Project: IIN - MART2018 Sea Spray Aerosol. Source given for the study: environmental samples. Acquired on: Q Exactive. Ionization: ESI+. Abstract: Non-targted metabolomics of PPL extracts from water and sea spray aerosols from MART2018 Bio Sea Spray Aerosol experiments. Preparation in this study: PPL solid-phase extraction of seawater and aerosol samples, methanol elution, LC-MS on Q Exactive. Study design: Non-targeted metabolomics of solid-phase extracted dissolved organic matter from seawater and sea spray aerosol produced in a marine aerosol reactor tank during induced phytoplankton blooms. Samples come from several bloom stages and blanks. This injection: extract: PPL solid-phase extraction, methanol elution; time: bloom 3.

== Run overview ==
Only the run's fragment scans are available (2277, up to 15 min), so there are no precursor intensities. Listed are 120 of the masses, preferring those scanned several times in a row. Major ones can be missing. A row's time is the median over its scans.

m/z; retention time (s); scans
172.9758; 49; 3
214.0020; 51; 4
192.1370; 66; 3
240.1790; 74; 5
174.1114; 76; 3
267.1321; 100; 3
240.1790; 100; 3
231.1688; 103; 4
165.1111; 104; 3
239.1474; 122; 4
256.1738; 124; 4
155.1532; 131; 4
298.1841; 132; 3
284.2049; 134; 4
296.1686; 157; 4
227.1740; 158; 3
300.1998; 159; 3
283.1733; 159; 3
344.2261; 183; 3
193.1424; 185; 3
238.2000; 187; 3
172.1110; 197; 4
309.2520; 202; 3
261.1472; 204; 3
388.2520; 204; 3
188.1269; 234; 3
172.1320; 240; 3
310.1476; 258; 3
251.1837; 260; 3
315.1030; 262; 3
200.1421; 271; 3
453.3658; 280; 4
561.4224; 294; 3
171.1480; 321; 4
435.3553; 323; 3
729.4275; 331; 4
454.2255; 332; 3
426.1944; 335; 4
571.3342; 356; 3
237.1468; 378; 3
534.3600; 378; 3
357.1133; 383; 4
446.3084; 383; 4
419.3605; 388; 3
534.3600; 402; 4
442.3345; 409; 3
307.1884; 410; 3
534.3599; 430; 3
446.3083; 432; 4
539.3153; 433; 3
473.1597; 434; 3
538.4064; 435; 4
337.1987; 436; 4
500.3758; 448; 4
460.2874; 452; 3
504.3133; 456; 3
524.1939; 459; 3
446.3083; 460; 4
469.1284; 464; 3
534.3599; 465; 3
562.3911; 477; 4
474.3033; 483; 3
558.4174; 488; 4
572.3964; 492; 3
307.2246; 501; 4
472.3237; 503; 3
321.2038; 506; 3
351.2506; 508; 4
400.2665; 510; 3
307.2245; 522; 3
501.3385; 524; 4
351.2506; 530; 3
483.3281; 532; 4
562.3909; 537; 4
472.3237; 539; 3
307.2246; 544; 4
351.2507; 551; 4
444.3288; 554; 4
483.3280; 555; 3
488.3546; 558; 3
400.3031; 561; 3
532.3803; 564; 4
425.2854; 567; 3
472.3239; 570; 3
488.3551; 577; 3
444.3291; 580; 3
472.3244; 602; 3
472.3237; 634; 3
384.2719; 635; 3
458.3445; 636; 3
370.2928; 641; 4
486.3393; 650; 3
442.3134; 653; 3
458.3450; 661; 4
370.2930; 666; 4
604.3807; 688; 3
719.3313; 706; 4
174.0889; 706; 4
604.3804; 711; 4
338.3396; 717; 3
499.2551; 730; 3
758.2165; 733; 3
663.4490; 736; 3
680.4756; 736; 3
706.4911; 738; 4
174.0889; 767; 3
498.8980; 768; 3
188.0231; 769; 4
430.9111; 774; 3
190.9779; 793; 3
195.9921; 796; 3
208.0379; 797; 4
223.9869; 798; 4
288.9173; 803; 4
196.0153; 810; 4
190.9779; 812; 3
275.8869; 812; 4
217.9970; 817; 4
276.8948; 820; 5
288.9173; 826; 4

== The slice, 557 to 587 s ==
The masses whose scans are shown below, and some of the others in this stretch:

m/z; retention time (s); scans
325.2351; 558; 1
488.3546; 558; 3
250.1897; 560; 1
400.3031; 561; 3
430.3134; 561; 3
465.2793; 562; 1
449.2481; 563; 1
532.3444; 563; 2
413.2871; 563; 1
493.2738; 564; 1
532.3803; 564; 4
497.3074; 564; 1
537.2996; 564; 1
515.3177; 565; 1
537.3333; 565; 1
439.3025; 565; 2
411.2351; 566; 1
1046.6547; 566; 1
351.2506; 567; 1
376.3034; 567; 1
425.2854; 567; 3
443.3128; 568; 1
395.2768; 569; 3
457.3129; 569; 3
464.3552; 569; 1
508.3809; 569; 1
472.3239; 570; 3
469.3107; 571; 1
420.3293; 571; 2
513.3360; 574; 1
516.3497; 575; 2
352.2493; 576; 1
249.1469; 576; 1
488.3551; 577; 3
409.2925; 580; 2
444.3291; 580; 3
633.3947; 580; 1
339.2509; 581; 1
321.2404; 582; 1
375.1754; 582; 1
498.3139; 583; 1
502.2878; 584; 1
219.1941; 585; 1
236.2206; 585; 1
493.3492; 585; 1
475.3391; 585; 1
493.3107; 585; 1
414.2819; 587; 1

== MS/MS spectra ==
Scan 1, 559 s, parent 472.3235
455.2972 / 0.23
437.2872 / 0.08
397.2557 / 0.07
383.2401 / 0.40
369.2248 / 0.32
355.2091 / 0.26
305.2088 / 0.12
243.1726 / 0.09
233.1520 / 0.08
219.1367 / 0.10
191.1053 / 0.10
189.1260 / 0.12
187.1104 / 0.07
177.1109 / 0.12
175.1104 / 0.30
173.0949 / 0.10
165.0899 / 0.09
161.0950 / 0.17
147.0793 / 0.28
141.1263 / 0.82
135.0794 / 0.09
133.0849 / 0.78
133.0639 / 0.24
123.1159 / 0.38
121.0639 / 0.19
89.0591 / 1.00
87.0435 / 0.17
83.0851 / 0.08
Likely formula C25H42O7 ([M+NH4]+, ion C25H46NO7+). (p = 0.95).
Fragment ions:
m/z 83.0851 C6H11+
m/z 87.0435 C4H7O2+
m/z 121.0639 C8H9O+
m/z 123.1159 C9H15+
m/z 133.0639 C9H9O+
m/z 135.0794 C9H11O+
m/z 141.1263 C9H17O+
m/z 147.0793 C10H11O+
m/z 161.0950 C11H13O+
m/z 165.0899 C10H13O2+
m/z 173.0949 C12H13O+
m/z 175.1104 C12H15O+
m/z 187.1104 C13H15O+
m/z 189.1260 C13H17O+
m/z 191.1053 C12H15O2+
m/z 219.1367 C14H19O2+
m/z 233.1520 C15H21O2+
m/z 243.1726 C17H23O+
m/z 355.2091 C19H31O6+
m/z 369.2248 C20H33O6+
m/z 383.2401 C21H35O6+ loss of C4H11NO
m/z 397.2557 C22H37O6+ loss of C3H9NO
m/z 437.2872 C25H41O6+ loss of H2O + NH3
m/z 455.2972 C25H43O7+ loss of NH3

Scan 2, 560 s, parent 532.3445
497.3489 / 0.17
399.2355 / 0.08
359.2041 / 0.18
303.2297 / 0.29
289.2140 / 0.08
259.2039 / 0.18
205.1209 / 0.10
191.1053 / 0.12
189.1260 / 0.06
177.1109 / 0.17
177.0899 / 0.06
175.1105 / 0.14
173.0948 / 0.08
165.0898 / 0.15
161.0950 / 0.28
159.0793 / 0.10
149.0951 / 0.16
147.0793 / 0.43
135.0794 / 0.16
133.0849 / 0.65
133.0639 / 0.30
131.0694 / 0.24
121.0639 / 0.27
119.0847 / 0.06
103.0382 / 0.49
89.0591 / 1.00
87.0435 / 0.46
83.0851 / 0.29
Likely formula C27H46O9 ([M+NH4]+, ion C27H50NO9+). (p = 0.92). Likely class: Benzene and substituted derivatives.
Fragment ions:
m/z 83.0851 C6H11+
m/z 87.0435 C4H7O2+
m/z 89.0591 C4H9O2+
m/z 103.0382 C4H7O3+
m/z 119.0847 C9H11+
m/z 121.0639 C8H9O+
m/z 131.0694 C6H11O3+
m/z 133.0639 C9H9O+
m/z 133.0849 C6H13O3+
m/z 135.0794 C9H11O+
m/z 147.0793 C10H11O+
m/z 149.0951 C10H13O+
m/z 159.0793 C11H11O+
m/z 161.0950 C11H13O+
m/z 165.0898 C10H13O2+
m/z 173.0948 C12H13O+
m/z 175.1105 C12H15O+
m/z 177.0899 C11H13O2+
m/z 177.1109 C8H17O4+
m/z 189.1260 C13H17O+
m/z 191.1053 C12H15O2+
m/z 205.1209 C13H17O2+
m/z 259.2039 C18H27O+
m/z 289.2140 C19H29O2+
m/z 359.2041 C18H31O7+
m/z 399.2355 C21H35O7+

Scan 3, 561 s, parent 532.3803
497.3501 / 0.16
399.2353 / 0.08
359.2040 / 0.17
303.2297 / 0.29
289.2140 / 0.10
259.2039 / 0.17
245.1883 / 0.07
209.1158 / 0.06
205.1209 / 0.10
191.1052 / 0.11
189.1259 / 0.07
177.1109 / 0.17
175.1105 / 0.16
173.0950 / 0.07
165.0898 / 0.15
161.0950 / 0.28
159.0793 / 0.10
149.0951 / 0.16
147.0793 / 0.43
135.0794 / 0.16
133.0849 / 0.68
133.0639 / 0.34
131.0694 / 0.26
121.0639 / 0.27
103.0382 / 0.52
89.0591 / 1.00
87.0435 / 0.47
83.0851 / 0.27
Likely formula C28H50O8 ([M+NH4]+, ion C28H54NO8+). (p = 0.98). Likely class: Phenol ethers.
Ranked candidates for C28H50O8 [M+NH4]+:
CC(C)(C)CC(C)(C)c1ccc(OCCOCCOCCOCCOCCOCCOCCO)cc1 (0.16)
not listed (0.84)
Fragment ions:
m/z 83.0851 C6H11+
m/z 87.0435 C4H7O2+
m/z 103.0382 C4H7O3+
m/z 121.0639 C8H9O+
m/z 131.0694 C6H11O3+
m/z 133.0639 C9H9O+
m/z 135.0794 C9H11O+
m/z 147.0793 C10H11O+
m/z 149.0951 C10H13O+
m/z 159.0793 C11H11O+
m/z 161.0950 C11H13O+
m/z 165.0898 C10H13O2+
m/z 173.0950 C12H13O+
m/z 175.1105 C12H15O+
m/z 189.1259 C13H17O+
m/z 191.1052 C12H15O2+
m/z 205.1209 C13H17O2+
m/z 209.1158 C12H17O3+
m/z 245.1883 C17H25O+
m/z 259.2039 C18H27O+
m/z 289.2140 C19H29O2+
m/z 359.2040 C18H31O7+

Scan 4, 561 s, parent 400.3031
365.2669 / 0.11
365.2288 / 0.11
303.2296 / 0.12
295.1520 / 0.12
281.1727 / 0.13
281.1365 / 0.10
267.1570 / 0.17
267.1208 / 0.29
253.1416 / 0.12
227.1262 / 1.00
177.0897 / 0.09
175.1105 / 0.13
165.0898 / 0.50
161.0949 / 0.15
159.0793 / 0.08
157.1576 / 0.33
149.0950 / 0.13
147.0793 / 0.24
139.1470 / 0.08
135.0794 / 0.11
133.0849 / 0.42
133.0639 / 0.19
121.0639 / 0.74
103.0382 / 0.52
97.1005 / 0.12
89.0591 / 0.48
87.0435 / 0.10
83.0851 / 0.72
The ion is C22H42NO5+. (p = 1.00).
Fragment ions:
m/z 83.0851 C6H11+
m/z 87.0435 C4H7O2+
m/z 97.1005 C7H13+
m/z 103.0382 C4H7O3+
m/z 121.0639 C8H9O+
m/z 133.0639 C9H9O+
m/z 135.0794 C9H11O+
m/z 139.1470 C10H19+
m/z 147.0793 C10H11O+
m/z 149.0950 C10H13O+
m/z 157.1576 C10H21O+
m/z 159.0793 C11H11O+
m/z 161.0949 C11H13O+
m/z 165.0898 C10H13O2+
m/z 175.1105 C12H15O+
m/z 177.0897 C11H13O2+
m/z 227.1262 C12H19O4+
m/z 303.2296 C20H31O2+
m/z 365.2669 C22H37O4+ loss of H2O + NH3

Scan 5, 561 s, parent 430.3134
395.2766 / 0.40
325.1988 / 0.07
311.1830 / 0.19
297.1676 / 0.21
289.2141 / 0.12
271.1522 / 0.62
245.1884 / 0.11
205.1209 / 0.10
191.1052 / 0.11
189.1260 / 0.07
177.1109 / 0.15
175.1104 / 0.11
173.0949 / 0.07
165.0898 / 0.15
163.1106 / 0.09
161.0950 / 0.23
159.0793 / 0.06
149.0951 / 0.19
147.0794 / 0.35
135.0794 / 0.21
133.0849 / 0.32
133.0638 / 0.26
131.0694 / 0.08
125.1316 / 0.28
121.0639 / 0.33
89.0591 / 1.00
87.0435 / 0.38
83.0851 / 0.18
Likely formula C23H40O6 ([M+NH4]+, ion C23H44NO6+). (p = 0.99).
Fragment ions:
m/z 83.0851 C6H11+
m/z 87.0435 C4H7O2+
m/z 121.0639 C8H9O+
m/z 125.1316 C9H17+
m/z 131.0694 C6H11O3+
m/z 133.0638 C9H9O+
m/z 135.0794 C9H11O+
m/z 147.0794 C10H11O+
m/z 149.0951 C10H13O+
m/z 159.0793 C11H11O+
m/z 161.0950 C11H13O+
m/z 163.1106 C11H15O+
m/z 165.0898 C10H13O2+
m/z 173.0949 C12H13O+
m/z 175.1104 C12H15O+
m/z 189.1260 C13H17O+
m/z 191.1052 C12H15O2+
m/z 205.1209 C13H17O2+
m/z 271.1522 C14H23O5+
m/z 395.2766 C23H39O5+ loss of H2O + NH3

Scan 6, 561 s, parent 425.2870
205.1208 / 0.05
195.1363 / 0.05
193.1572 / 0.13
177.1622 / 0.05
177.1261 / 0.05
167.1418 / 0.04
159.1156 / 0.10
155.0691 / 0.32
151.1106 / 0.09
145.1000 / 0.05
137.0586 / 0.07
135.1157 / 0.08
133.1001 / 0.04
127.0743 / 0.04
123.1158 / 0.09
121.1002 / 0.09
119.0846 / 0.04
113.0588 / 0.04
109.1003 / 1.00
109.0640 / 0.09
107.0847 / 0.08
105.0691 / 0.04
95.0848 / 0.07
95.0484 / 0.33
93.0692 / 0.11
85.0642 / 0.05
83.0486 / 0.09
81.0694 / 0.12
The ion is C24H41O6+. (p = 1.00).
Fragment ions:
m/z 81.0694 C6H9+
m/z 83.0486 C5H7O+
m/z 85.0642 C5H9O+
m/z 93.0692 C7H9+
m/z 95.0484 C6H7O+
m/z 95.0848 C7H11+
m/z 105.0691 C8H9+
m/z 107.0847 C8H11+
m/z 109.0640 C7H9O+
m/z 109.1003 C8H13+
m/z 113.0588 C6H9O2+
m/z 119.0846 C9H11+
m/z 121.1002 C9H13+
m/z 123.1158 C9H15+
m/z 133.1001 C10H13+
m/z 135.1157 C10H15+
m/z 137.0586 C8H9O2+
m/z 145.1000 C11H13+
m/z 151.1106 C10H15O+
m/z 155.0691 C8H11O3+
m/z 159.1156 C12H15+
m/z 167.1418 C11H19O+
m/z 177.1261 C12H17O+
m/z 177.1622 C13H21+
m/z 193.1572 C13H21O+
m/z 195.1363 C12H19O2+
m/z 205.1208 C13H17O2+

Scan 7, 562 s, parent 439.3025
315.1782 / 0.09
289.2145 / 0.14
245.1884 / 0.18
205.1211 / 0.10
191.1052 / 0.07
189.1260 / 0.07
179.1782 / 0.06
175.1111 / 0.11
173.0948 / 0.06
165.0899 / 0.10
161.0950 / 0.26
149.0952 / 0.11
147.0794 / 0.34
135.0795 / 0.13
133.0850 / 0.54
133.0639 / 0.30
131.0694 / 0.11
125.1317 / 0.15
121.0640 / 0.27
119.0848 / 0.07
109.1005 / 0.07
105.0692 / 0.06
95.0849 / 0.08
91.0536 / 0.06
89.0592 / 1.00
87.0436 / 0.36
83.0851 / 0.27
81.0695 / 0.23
The ion is C25H43O6+. (p = 0.99).
Fragment ions:
m/z 81.0695 C6H9+
m/z 83.0851 C6H11+
m/z 87.0436 C4H7O2+
m/z 91.0536 C7H7+
m/z 95.0849 C7H11+
m/z 105.0692 C8H9+
m/z 109.1005 C8H13+
m/z 119.0848 C9H11+
m/z 121.0640 C8H9O+
m/z 125.1317 C9H17+
m/z 131.0694 C6H11O3+
m/z 133.0639 C9H9O+
m/z 135.0795 C9H11O+
m/z 147.0794 C10H11O+
m/z 149.0952 C10H13O+
m/z 161.0950 C11H13O+
m/z 165.0899 C10H13O2+
m/z 173.0948 C12H13O+
m/z 175.1111 C12H15O+
m/z 179.1782 C13H23+
m/z 189.1260 C13H17O+
m/z 191.1052 C12H15O2+
m/z 205.1211 C13H17O2+
m/z 245.1884 C17H25O+
m/z 289.2145 C19H29O2+
m/z 315.1782 C16H27O6+

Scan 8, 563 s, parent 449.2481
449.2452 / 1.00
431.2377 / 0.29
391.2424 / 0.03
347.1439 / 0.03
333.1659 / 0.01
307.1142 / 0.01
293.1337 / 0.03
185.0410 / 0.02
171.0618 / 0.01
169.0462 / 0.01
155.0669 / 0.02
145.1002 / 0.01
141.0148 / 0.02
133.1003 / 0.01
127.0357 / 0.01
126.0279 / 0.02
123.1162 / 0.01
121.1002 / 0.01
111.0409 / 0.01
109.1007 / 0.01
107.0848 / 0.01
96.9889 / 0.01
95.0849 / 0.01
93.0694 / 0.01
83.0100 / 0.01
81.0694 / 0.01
Precursor loses H2O to 431.2377. Candidate ion formulas, none certain: C23H38NaO7+ 0.87. If right, neutral C23H38O7, [M+Na]+. Assuming C23H38NaO7+: assigned product ions: 431.2377 C23H36NaO6+, 391.2424 C21H36NaO5+, 347.1439 C17H24NaO6+, 333.1659 C17H26NaO5+, 307.1142 C14H20NaO6+, 293.1337 C14H22NaO5+, 185.0410 C6H10NaO5+, 171.0618 C6H12NaO4+, 169.0462 C6H10NaO4+, 155.0669 C6H12NaO3+, 141.0148 C4H6NaO4+, 127.0357 C4H8NaO3+. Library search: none.

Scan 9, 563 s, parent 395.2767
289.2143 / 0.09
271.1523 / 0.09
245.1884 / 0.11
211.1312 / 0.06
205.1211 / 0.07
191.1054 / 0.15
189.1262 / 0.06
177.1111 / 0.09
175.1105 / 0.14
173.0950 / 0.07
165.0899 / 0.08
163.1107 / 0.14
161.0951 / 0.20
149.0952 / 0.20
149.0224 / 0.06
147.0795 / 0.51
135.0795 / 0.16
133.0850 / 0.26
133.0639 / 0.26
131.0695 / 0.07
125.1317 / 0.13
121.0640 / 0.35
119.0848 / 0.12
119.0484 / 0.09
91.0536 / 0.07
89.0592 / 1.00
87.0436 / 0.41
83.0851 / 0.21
The ion is C23H39O5+. (p = 0.97).
Fragment ions:
m/z 83.0851 C6H11+
m/z 87.0436 C4H7O2+
m/z 91.0536 C7H7+
m/z 119.0484 C8H7O+
m/z 119.0848 C9H11+
m/z 121.0640 C8H9O+
m/z 125.1317 C9H17+
m/z 131.0695 C6H11O3+
m/z 133.0639 C9H9O+
m/z 135.0795 C9H11O+
m/z 147.0795 C10H11O+
m/z 149.0224 C8H5O3+
m/z 149.0952 C10H13O+
m/z 161.0951 C11H13O+
m/z 163.1107 C11H15O+
m/z 165.0899 C10H13O2+
m/z 173.0950 C12H13O+
m/z 175.1105 C12H15O+
m/z 189.1262 C13H17O+
m/z 191.1054 C12H15O2+
m/z 205.1211 C13H17O2+
m/z 211.1312 C12H19O3+
m/z 245.1884 C17H25O+
m/z 271.1523 C14H23O5+
m/z 289.2143 C19H29O2+

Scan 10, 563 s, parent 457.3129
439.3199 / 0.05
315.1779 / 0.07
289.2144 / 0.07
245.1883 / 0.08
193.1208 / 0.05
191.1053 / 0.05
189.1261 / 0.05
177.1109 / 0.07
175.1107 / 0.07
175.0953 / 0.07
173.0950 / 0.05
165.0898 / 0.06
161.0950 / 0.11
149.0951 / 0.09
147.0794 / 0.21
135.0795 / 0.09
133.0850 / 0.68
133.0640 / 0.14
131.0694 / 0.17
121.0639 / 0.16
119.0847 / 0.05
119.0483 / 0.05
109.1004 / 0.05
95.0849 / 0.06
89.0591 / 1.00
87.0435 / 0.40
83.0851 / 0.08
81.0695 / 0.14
Likely formula C25H44O7 ([M+H]+, ion C25H45O7+). (p = 0.91).
Fragment ions:
m/z 81.0695 C6H9+
m/z 83.0851 C6H11+
m/z 87.0435 C4H7O2+
m/z 95.0849 C7H11+
m/z 109.1004 C8H13+
m/z 119.0483 C8H7O+
m/z 119.0847 C9H11+
m/z 121.0639 C8H9O+
m/z 131.0694 C6H11O3+
m/z 133.0640 C9H9O+
m/z 135.0795 C9H11O+
m/z 147.0794 C10H11O+
m/z 149.0951 C10H13O+
m/z 161.0950 C11H13O+
m/z 165.0898 C10H13O2+
m/z 173.0950 C12H13O+
m/z 175.0953 C8H15O4+
m/z 175.1107 C12H15O+
m/z 189.1261 C13H17O+
m/z 191.1053 C12H15O2+
m/z 193.1208 C12H17O2+
m/z 245.1883 C17H25O+
m/z 315.1779 C16H27O6+

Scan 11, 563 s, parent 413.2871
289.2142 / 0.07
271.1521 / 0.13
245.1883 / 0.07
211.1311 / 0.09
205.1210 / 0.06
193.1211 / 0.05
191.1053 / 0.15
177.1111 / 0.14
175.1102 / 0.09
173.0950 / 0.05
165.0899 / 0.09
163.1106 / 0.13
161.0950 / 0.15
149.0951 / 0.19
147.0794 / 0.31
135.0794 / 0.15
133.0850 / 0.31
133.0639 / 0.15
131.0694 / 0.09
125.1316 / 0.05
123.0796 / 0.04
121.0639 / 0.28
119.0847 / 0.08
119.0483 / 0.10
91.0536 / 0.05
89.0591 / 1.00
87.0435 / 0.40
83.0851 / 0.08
Likely formula C23H40O6 ([M+H]+, ion C23H41O6+). (p = 1.00).
Fragment ions:
m/z 83.0851 C6H11+
m/z 87.0435 C4H7O2+
m/z 91.0536 C7H7+
m/z 119.0483 C8H7O+
m/z 119.0847 C9H11+
m/z 121.0639 C8H9O+
m/z 123.0796 C8H11O+
m/z 125.1316 C9H17+
m/z 131.0694 C6H11O3+
m/z 133.0639 C9H9O+
m/z 135.0794 C9H11O+
m/z 147.0794 C10H11O+
m/z 149.0951 C10H13O+
m/z 161.0950 C11H13O+
m/z 163.1106 C11H15O+
m/z 165.0899 C10H13O2+
m/z 173.0950 C12H13O+
m/z 175.1102 C12H15O+
m/z 191.1053 C12H15O2+
m/z 193.1211 C12H17O2+
m/z 205.1210 C13H17O2+
m/z 211.1311 C12H19O3+
m/z 271.1521 C14H23O5+

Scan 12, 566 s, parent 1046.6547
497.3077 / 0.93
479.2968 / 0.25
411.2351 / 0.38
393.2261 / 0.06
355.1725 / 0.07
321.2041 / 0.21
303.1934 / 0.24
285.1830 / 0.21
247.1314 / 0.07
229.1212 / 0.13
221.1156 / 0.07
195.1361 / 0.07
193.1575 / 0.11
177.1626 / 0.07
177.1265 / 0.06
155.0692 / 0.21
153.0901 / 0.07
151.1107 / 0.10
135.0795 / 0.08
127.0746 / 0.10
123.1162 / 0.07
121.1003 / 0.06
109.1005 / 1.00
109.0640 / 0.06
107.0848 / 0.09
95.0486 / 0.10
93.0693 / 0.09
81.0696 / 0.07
Likely formula C27H46O9 ([2M+NH4]+, ion C54H96NO18+). Another ion of the same compound would help confirm this. (p = 0.87).
Fragment ions:
m/z 81.0696 C6H9+
m/z 93.0693 C7H9+
m/z 95.0486 C6H7O+
m/z 107.0848 C8H11+
m/z 109.0640 C7H9O+
m/z 109.1005 C8H13+
m/z 121.1003 C9H13+
m/z 123.1162 C9H15+
m/z 127.0746 C7H11O2+
m/z 135.0795 C9H11O+
m/z 151.1107 C10H15O+
m/z 153.0901 C9H13O2+
m/z 155.0692 C8H11O3+
m/z 177.1265 C12H17O+
m/z 177.1626 C13H21+
m/z 193.1575 C13H21O+
m/z 195.1361 C12H19O2+
m/z 221.1156 C13H17O3+
m/z 229.1212 C15H17O2+
m/z 247.1314 C15H19O3+
m/z 285.1830 C19H25O2+
m/z 303.1934 C19H27O3+
m/z 321.2041 C19H29O4+
m/z 355.1725 C18H27O7+
m/z 411.2351 C22H35O7+
m/z 479.2968 C27H43O7+
m/z 497.3077 C27H45O8+

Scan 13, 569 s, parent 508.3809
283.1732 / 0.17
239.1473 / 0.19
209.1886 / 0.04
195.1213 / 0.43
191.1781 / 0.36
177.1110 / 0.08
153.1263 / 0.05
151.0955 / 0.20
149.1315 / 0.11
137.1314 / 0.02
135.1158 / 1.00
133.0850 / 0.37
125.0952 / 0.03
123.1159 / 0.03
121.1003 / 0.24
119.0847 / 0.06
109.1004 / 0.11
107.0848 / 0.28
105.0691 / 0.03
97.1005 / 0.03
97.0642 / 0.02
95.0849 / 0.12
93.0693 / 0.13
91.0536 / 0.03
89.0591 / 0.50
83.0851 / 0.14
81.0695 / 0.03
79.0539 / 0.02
Likely formula C26H50O8 ([M+NH4]+, ion C26H54NO8+). (p = 0.77).
Fragment ions:
m/z 83.0851 C6H11+
m/z 89.0591 C4H9O2+
m/z 93.0693 C7H9+
m/z 95.0849 C7H11+
m/z 107.0848 C8H11+
m/z 109.1004 C8H13+
m/z 119.0847 C9H11+
m/z 121.1003 C9H13+
m/z 133.0850 C6H13O3+
m/z 135.1158 C10H15+
m/z 149.1315 C11H17+
m/z 151.0955 C6H15O4+
m/z 153.1263 C10H17O+
m/z 177.1110 C8H17O4+
m/z 191.1781 C14H23+
m/z 195.1213 C8H19O5+
m/z 239.1473 C10H23O6+
m/z 283.1732 C12H27O7+

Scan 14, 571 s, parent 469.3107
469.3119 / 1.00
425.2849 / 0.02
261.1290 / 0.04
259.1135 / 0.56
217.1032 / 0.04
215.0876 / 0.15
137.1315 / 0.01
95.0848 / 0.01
Likely formula C24H46O7 ([M+Na]+, ion C24H46NaO7+). Another ion of the same compound would help confirm this. (p = 0.72).
Fragment ions:
m/z 215.0876 C8H16NaO5+
m/z 217.1032 C8H18NaO5+
m/z 259.1135 C10H20NaO6+
m/z 261.1290 C10H22NaO6+
m/z 469.3119 C24H46NaO7+ (precursor)

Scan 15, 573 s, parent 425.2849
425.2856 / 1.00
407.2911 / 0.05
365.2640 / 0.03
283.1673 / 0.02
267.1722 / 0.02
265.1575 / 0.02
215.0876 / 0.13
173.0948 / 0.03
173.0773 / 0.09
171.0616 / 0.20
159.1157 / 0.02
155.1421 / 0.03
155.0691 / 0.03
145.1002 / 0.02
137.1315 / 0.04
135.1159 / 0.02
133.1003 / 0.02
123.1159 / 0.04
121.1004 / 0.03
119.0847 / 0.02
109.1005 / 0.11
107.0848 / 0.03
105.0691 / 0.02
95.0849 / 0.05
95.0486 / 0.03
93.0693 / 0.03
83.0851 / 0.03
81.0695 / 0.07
Likely formula C22H42O6 ([M+Na]+, ion C22H42NaO6+). A better scan would help confirm this. (p = 0.79).
Fragment ions:
m/z 81.0695 C6H9+
m/z 83.0851 C6H11+
m/z 93.0693 C7H9+
m/z 95.0486 C6H7O+
m/z 95.0849 C7H11+
m/z 105.0691 C8H9+
m/z 107.0848 C8H11+
m/z 109.1005 C8H13+
m/z 119.0847 C9H11+
m/z 121.1004 C9H13+
m/z 123.1159 C9H15+
m/z 133.1003 C10H13+
m/z 135.1159 C10H15+
m/z 137.1315 C10H17+
m/z 145.1002 C11H13+
m/z 155.0691 C8H11O3+
m/z 155.1421 C10H19O+
m/z 159.1157 C12H15+
m/z 171.0616 C6H12NaO4+
m/z 173.0773 C6H14NaO4+
m/z 173.0948 C12H13O+
m/z 215.0876 C8H16NaO5+
m/z 365.2640 C20H38NaO4+ loss of C2H4O2
m/z 425.2856 C22H42NaO6+ (precursor)

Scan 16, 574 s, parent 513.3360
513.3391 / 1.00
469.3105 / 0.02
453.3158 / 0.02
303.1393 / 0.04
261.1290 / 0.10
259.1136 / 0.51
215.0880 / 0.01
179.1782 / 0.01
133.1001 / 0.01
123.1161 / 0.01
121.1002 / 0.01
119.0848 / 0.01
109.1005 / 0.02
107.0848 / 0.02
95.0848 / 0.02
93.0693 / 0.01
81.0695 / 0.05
Comes out with scan 13, and together they fit one molecule, C26H50O8, as [M+NH4]+ there and [M+Na]+ here. That would make the ion C26H50NaO8+.
Fragment ions:
m/z 81.0695 C6H9+
m/z 259.1136 C10H20NaO6+
m/z 261.1290 C10H22NaO6+
m/z 303.1393 C12H24NaO7+
m/z 453.3158 C24H46NaO6+ loss of C2H4O2
m/z 469.3105 C24H46NaO7+ loss of C2H4O
m/z 513.3391 C26H50NaO8+ (precursor)

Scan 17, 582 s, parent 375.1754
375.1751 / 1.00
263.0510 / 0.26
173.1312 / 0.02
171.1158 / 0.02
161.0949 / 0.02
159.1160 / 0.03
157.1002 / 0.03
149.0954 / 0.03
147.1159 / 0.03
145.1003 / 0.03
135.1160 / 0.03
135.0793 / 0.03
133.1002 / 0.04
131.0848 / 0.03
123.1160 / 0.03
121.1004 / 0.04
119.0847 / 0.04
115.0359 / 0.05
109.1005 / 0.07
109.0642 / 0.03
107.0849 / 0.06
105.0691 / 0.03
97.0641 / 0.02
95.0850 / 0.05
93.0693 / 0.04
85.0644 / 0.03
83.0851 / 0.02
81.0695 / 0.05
Likely formula C19H28O6 ([M+Na]+, ion C19H28NaO6+). (p = 0.78).
Fragment ions:
m/z 81.0695 C6H9+
m/z 83.0851 C6H11+
m/z 85.0644 C5H9O+
m/z 93.0693 C7H9+
m/z 95.0850 C7H11+
m/z 97.0641 C6H9O+
m/z 105.0691 C8H9+
m/z 107.0849 C8H11+
m/z 109.0642 C7H9O+
m/z 109.1005 C8H13+
m/z 115.0359 C3H8NaO3+
m/z 119.0847 C9H11+
m/z 121.1004 C9H13+
m/z 123.1160 C9H15+
m/z 131.0848 C10H11+
m/z 133.1002 C10H13+
m/z 135.0793 C9H11O+
m/z 135.1160 C10H15+
m/z 145.1003 C11H13+
m/z 147.1159 C11H15+
m/z 149.0954 C10H13O+
m/z 157.1002 C12H13+
m/z 159.1160 C12H15+
m/z 161.0949 C11H13O+
m/z 171.1158 C13H15+
m/z 173.1312 C13H17+
m/z 263.0510 C11H12NaO6+
m/z 375.1751 C19H28NaO6+ (precursor)

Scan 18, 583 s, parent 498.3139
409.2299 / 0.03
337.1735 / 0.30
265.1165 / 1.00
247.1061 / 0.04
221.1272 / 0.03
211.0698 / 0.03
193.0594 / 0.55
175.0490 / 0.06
Ion formula probably C25H44N3O7+. (p = 0.53).
Fragment ions:
m/z 175.0490 C9H7N2O2+
m/z 193.0594 C9H9N2O3+
m/z 247.1061 C13H15N2O3+
m/z 265.1165 C13H17N2O4+
m/z 337.1735 C17H25N2O5+

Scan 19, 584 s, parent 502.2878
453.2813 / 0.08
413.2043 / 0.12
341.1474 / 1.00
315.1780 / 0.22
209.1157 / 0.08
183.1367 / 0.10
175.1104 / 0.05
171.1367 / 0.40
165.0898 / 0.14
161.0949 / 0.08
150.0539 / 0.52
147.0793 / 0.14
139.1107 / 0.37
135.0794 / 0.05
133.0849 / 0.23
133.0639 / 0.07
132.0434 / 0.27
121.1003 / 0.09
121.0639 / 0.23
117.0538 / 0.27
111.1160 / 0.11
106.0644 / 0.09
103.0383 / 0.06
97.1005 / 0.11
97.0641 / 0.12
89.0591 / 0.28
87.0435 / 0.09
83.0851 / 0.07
Ion formula probably C27H40N3O6+. This spectrum alone may not be enough to confirm it. (p = 0.60).
Ranked candidates for C27H39N3O6 [M+H]+:
COc1cc(CCC(=O)NCCCCNCCCNC(=O)CCc2ccc(O)c(OC)c2)ccc1O (in silico) (0.06)
COc1ccc(CCC(=O)NCCCCNCCCNC(=O)CCc2ccc(OC)c(O)c2)cc1O (in silico) (0.04)
not listed (0.90)
Fragment ions:
m/z 83.0851 C6H11+
m/z 87.0435 C4H7O2+
m/z 97.0641 C6H9O+
m/z 97.1005 C7H13+
m/z 103.0383 C4H7O3+
m/z 106.0644 C7H8N+
m/z 111.1160 C8H15+
m/z 117.0538 C5H9O3+
m/z 121.0639 C8H9O+
m/z 121.1003 C9H13+
m/z 132.0434 C8H6NO+
m/z 133.0639 C9H9O+
m/z 135.0794 C9H11O+
m/z 139.1107 C9H15O+
m/z 147.0793 C10H11O+
m/z 150.0539 C8H8NO2+
m/z 161.0949 C11H13O+
m/z 165.0898 C10H13O2+
m/z 171.1367 C10H19O2+
m/z 175.1104 C12H15O+
m/z 183.1367 C11H19O2+
m/z 209.1157 C12H17O3+
m/z 315.1780 C16H27O6+
m/z 341.1474 C19H21N2O4+
m/z 413.2043 C23H29N2O5+ loss of C4H11NO

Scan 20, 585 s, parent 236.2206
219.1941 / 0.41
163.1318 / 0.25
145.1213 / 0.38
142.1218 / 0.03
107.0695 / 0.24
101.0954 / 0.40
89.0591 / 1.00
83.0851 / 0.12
Likely 1-[2-(2-butoxyethoxy)ethoxy]butane, CCCCOCCOCCOCCCC (C12H26O3, [M+NH4]+). (p = 0.80). Likely class: Organooxygen compounds.
Ranked candidates for C12H26O3 [M+NH4]+:
1-[2-(2-butoxyethoxy)ethoxy]butane, CCCCOCCOCCOCCCC (0.80)
not listed (0.20)
Fragment ions:
m/z 83.0851 C6H11+
m/z 101.0954 C6H13O+
m/z 107.0695 C4H11O3+
m/z 163.1318 C8H19O3+ loss of C4H11N
m/z 219.1941 C12H27O3+ loss of NH3

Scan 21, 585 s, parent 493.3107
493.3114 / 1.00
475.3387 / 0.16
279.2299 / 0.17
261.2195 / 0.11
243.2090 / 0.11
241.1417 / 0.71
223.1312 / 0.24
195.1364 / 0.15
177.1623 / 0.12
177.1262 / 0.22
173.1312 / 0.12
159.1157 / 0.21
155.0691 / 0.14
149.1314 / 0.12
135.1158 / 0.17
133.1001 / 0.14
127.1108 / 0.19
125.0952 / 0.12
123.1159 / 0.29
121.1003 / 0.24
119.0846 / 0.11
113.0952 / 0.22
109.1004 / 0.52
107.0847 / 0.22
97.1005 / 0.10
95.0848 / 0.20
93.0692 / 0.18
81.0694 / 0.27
Likely formula C26H46O7 ([M+Na]+, ion C26H46NaO7+). Another ion of the same compound would help confirm this. (p = 0.88).
Fragment ions:
m/z 81.0694 C6H9+
m/z 93.0692 C7H9+
m/z 95.0848 C7H11+
m/z 97.1005 C7H13+
m/z 107.0847 C8H11+
m/z 109.1004 C8H13+
m/z 113.0952 C7H13O+
m/z 119.0846 C9H11+
m/z 121.1003 C9H13+
m/z 123.1159 C9H15+
m/z 125.0952 C8H13O+
m/z 127.1108 C8H15O+
m/z 133.1001 C10H13+
m/z 135.1158 C10H15+
m/z 149.1314 C11H17+
m/z 155.0691 C8H11O3+
m/z 159.1157 C12H15+
m/z 173.1312 C13H17+
m/z 177.1262 C12H17O+
m/z 177.1623 C13H21+
m/z 195.1364 C12H19O2+
m/z 223.1312 C13H19O3+
m/z 241.1417 C13H21O4+
m/z 243.2090 C18H27+
m/z 261.2195 C18H29O+
m/z 279.2299 C18H31O2+
m/z 493.3114 C26H46NaO7+ (precursor)

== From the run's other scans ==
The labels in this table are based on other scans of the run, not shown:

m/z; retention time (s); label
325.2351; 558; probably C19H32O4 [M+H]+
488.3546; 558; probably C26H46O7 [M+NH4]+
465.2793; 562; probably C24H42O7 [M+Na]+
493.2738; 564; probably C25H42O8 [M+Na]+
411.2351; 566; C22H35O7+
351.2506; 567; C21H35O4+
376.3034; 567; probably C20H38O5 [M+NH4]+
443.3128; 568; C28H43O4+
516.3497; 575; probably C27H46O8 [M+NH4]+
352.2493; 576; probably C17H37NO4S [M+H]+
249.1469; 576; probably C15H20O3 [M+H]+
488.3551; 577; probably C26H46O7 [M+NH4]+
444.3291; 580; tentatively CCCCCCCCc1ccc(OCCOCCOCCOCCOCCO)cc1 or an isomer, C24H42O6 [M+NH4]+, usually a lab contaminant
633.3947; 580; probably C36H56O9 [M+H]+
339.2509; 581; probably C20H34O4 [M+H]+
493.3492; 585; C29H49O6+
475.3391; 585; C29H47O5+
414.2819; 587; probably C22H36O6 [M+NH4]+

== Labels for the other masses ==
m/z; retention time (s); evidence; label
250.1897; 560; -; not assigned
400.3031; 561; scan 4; C22H42NO5+
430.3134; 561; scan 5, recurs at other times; probably C23H40O6 [M+NH4]+ (perhaps background, or a peak's tail)
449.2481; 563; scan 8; not assigned
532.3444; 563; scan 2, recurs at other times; probably C27H46O9 [M+NH4]+ (perhaps background, or a peak's tail)
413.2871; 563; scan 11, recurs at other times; probably C23H40O6 [M+H]+ (perhaps background, or a peak's tail)
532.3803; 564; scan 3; probably C28H50O8 [M+NH4]+
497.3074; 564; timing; probably [M+H-H2O]+ of the molecule that gives 1046.6547 (C27H46O9)
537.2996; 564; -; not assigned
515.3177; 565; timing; probably [M+H]+ of the molecule that gives 1046.6547 (C27H46O9)
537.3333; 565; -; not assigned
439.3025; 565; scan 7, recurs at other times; C25H43O6+ (perhaps background, or a peak's tail)
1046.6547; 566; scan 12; probably C27H46O9 [2M+NH4]+
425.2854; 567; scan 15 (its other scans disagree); probably C22H42O6 [M+Na]+
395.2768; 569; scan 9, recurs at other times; C23H39O5+ (perhaps background, or a peak's tail)
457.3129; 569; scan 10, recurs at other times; probably C25H44O7 [M+H]+ (perhaps background, or a peak's tail)
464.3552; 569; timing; probably [M+NH4]+ of the molecule that gives 469.3107 (C24H46O7)
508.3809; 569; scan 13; probably C26H50O8 [M+NH4]+
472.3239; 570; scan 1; probably C25H42O7 [M+NH4]+
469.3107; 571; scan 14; probably C24H46O7 [M+Na]+
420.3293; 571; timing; probably [M+NH4]+ of the molecule that gives 425.2854 (C22H42O6)
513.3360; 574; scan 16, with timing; probably [M+Na]+ of the molecule that gives 508.3809 (C26H50O8)
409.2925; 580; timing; probably [M+H-H2O]+ of the molecule that gives 444.3291 (tentatively CCCCCCCCc1ccc(OCCOCCOCCOCCOCCO)cc1 or an isomer), usually a lab contaminant
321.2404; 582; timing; probably [M+H-H2O]+ of the molecule that gives 339.2509 (C20H34O4)
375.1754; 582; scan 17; probably C19H28O6 [M+Na]+
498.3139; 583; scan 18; tentatively C25H44N3O7+
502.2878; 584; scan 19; tentatively C27H40N3O6+
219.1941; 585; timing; probably [M+H]+ of the molecule that gives 236.2206 (likely 1-[2-(2-butoxyethoxy)ethoxy]butane), usually a lab contaminant
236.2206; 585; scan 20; likely 1-[2-(2-butoxyethoxy)ethoxy]butane, C12H26O3 [M+NH4]+, usually a lab contaminant
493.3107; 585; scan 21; probably C26H46O7 [M+Na]+

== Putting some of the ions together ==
- At 566 s, 3 masses probably come from one molecule, C27H46O9: 1046.6547 [2M+NH4]+, 515.3177 [M+H]+ and 497.3074 [M+H-H2O]+.
- At 567 s, 2 masses probably come from one molecule, C22H42O6: 425.2854 [M+Na]+ and 420.3293 [M+NH4]+.
- At 569 s, 2 masses probably come from one molecule, C26H50O8: 508.3809 [M+NH4]+ and 513.3360 [M+Na]+.
- At 571 s, 2 masses probably come from one molecule, C24H46O7: 469.3107 [M+Na]+ and 464.3552 [M+NH4]+.
- At 580 s, 2 masses probably come from one molecule, tentatively CCCCCCCCc1ccc(OCCOCCOCCOCCOCCO)cc1 or an isomer (C24H42O6), usually a lab contaminant: 444.3291 [M+NH4]+ and 409.2925 [M+H-H2O]+.
- At 581 s, 2 masses probably come from one molecule, C20H34O4: 339.2509 [M+H]+ and 321.2404 [M+H-H2O]+.
- At 585 s, 2 masses probably come from one molecule, likely 1-[2-(2-butoxyethoxy)ethoxy]butane (C12H26O3), usually a lab contaminant: 236.2206 [M+NH4]+ and 219.1941 [M+H]+.